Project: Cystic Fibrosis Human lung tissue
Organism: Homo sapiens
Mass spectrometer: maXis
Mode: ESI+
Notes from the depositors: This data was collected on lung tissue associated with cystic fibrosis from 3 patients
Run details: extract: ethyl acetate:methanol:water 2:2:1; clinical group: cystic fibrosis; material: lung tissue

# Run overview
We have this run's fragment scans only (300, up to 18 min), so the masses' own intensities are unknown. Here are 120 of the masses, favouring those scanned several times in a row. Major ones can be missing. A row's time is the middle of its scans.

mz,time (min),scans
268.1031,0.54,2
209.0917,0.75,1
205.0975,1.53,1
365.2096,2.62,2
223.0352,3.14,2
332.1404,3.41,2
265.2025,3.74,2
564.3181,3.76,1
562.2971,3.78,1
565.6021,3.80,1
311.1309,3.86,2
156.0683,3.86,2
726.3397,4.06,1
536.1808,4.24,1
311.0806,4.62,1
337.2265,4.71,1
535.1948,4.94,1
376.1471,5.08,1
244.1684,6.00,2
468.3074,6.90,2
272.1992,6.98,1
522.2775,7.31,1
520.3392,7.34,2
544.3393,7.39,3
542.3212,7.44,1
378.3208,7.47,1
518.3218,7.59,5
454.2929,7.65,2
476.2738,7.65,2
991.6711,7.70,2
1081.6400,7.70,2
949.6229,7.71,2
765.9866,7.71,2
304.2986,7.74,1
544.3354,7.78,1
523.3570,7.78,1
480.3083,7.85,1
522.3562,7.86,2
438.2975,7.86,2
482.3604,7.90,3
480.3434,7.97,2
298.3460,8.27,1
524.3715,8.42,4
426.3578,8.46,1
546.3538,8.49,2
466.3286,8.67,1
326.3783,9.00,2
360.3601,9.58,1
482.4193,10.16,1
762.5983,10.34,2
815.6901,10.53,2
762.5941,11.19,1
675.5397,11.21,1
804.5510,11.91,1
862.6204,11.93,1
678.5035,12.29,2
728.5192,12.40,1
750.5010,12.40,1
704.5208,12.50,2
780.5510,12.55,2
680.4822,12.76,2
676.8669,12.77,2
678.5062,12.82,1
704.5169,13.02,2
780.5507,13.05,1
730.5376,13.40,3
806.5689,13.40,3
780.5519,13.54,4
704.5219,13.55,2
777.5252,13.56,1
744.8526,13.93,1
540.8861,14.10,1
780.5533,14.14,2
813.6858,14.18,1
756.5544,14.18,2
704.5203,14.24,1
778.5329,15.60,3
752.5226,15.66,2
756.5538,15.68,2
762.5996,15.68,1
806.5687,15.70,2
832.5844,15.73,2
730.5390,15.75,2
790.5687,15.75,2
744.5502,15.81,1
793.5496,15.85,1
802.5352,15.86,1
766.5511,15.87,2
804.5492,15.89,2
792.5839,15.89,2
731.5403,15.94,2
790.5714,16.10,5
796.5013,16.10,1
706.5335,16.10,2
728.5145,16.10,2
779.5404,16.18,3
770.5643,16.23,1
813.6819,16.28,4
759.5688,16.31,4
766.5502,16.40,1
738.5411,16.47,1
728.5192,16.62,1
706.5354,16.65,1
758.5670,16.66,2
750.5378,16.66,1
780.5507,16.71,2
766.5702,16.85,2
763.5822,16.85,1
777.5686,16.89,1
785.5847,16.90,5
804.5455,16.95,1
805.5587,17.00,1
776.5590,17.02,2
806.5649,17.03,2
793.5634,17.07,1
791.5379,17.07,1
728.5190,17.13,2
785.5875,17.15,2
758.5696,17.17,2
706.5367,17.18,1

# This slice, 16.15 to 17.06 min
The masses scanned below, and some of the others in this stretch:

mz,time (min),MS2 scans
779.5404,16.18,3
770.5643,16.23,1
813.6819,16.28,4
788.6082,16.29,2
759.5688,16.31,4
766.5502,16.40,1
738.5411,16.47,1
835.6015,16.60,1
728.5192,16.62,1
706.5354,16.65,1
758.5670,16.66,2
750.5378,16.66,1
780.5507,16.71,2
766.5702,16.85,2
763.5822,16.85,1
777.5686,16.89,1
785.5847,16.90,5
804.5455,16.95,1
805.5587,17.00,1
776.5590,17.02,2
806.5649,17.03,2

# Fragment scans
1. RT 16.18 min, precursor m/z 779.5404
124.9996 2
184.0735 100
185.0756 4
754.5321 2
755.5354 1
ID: Likely the lipid PC 36:6 (C44H76NO8P, [M+H]+). What was isolated is the M+1 isotope of that ion.

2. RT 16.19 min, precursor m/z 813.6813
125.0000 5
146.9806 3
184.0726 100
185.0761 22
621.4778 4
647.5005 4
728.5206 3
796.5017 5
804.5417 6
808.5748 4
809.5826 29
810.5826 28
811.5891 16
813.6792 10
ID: Ion C47H94N2O6P+, likely [M+H]+ of C47H93N2O6P; structure open.

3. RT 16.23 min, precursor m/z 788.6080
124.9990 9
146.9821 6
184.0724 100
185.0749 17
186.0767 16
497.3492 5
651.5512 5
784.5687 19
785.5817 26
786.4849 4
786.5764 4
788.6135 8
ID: Ion C44H87NO8P+, likely [M+H]+ of C44H86NO8P; structure open. Class: Glycerophospholipids.

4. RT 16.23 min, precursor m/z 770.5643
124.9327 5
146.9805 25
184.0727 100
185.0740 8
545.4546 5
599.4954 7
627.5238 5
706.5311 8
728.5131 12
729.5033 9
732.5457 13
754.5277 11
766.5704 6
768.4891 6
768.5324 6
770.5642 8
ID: Ion C43H81NO8P+, likely [M+H]+ of C43H80NO8P; structure open. A better scan would help confirm this.
Annotated peaks: 770.5642 C43H81NO8P+ precursor; 706.5311 C38H77NO8P+ (C5H4 lost); 545.4546 C35H61O4+

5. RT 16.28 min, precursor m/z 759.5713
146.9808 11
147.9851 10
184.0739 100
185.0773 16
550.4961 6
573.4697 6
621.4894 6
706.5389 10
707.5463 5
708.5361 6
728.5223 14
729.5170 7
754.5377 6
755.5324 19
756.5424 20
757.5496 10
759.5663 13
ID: Likely the lipid PC 34:2 (C42H80NO8P, [M+H]+). What was isolated is the M+1 isotope of that ion.

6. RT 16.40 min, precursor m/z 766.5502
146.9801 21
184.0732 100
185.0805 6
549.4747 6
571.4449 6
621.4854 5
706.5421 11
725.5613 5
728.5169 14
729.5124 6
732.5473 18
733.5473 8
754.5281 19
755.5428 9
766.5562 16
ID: Tentatively the lipid PC 32:0;O2 (C40H80NO10P, [M+H]+).
Annotated peaks: 766.5562 C40H81NO10P+ precursor; 621.4854 C34H70O7P+; 571.4449 C33H64O5P+

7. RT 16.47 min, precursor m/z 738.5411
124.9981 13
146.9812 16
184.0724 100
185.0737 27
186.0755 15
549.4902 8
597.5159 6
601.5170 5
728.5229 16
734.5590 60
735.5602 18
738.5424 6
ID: Best ion formula, uncertain: C42H77NO7P+.

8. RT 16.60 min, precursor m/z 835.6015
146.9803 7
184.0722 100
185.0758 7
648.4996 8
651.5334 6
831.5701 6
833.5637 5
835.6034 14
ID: Likely the lipid PC 40:6 (C48H84NO8P, [M+H]+). What was isolated is the M+1 isotope of that ion.

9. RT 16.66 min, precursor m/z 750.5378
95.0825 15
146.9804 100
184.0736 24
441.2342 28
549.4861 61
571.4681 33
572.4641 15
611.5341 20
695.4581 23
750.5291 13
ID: Best ion formula, uncertain: C43H77NO7P+. A better scan would help confirm this.

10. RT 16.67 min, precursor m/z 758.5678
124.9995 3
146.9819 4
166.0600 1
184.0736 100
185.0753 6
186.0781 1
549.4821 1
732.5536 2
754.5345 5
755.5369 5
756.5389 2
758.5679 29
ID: Lipid PC 34:2 (C42H80NO8P, [M+H]+); chains and positions are not fixed.

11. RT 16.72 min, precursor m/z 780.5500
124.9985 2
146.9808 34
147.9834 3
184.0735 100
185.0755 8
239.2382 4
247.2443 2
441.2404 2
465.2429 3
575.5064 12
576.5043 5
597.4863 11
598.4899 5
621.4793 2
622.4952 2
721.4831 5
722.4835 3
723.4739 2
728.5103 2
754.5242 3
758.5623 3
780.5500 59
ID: Elutes with scan 10, and together they fit one molecule, C42H80NO8P, as [M+H]+ there and [M+Na]+ here. So this ion is probably C42H80NNaO8P+.
Annotated peaks: 780.5500 C42H80NNaO8P+ precursor; 146.9808 C2H5NaO4P+

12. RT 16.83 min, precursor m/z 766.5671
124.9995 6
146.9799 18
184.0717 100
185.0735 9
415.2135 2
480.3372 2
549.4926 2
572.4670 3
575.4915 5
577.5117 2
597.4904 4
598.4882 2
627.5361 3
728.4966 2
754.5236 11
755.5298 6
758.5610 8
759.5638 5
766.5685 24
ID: Best ion formula, uncertain: C44H81NO7P+. Class: Glycerophospholipids.

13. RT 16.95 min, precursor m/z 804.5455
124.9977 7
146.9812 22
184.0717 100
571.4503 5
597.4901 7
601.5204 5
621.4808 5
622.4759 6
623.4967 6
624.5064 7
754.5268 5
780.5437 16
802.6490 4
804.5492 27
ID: Likely the lipid PC 38:7 (C46H78NO8P, [M+H]+).
Annotated peaks: 804.5492 C46H79NO8P+ precursor; 601.5204 C39H69O4+; 597.4901 C39H65O4+

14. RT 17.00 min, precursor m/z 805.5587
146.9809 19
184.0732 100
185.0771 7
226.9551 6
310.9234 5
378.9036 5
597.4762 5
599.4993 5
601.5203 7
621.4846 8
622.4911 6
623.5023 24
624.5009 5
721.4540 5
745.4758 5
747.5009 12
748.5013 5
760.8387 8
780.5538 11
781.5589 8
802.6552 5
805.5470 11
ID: Likely the lipid PC 38:7 (C46H78NO8P, [M+H]+). What was isolated is the M+1 isotope of that ion.

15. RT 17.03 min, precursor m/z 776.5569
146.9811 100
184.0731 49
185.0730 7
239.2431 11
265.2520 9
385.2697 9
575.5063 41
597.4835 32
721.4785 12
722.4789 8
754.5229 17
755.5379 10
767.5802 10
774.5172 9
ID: Composition C45H79NO7P+; not identified further. A better scan would help confirm this.

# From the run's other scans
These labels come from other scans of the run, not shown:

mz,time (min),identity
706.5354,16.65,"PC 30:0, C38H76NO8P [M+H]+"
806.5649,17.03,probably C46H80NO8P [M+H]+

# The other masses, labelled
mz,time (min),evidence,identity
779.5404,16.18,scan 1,perhaps an isotope peak of C44H77NO8P+
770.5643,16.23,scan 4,probably C43H80NO8P [M+H]+
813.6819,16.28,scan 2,probably C47H93N2O6P [M+H]+
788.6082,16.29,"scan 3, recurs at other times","probably C44H86NO8P [M+H]+ (perhaps background, or a peak's tail)"
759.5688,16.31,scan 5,perhaps an isotope peak of C42H81NO8P+
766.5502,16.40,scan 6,"tentatively PC 32:0;O2, C40H80NO10P [M+H]+"
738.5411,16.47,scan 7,tentatively C42H77NO7P+
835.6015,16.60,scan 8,perhaps an isotope peak of C48H85NO8P+
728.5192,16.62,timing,probably [M+Na]+ of the molecule that gives 706.5354 (PC 30:0)
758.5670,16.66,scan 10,"PC 34:2, C42H80NO8P [M+H]+"
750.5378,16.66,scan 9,tentatively C43H77NO7P+
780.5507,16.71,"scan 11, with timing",probably [M+Na]+ of the molecule that gives 758.5670 (PC 34:2)
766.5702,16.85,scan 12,tentatively C44H81NO7P+
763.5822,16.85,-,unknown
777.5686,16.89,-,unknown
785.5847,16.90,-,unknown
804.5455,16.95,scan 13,"likely PC 38:7, C46H78NO8P [M+H]+"
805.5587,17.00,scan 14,perhaps an isotope peak of C46H79NO8P+
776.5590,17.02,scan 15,probably C45H79NO7P+

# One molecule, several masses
- At 16.65 min, 2 masses probably come from one molecule, PC 30:0 (C38H76NO8P): 706.5354 [M+H]+ and 728.5192 [M+Na]+.
- At 16.66 min, 2 masses probably come from one molecule, PC 34:2 (C42H80NO8P): 758.5670 [M+H]+ and 780.5507 [M+Na]+.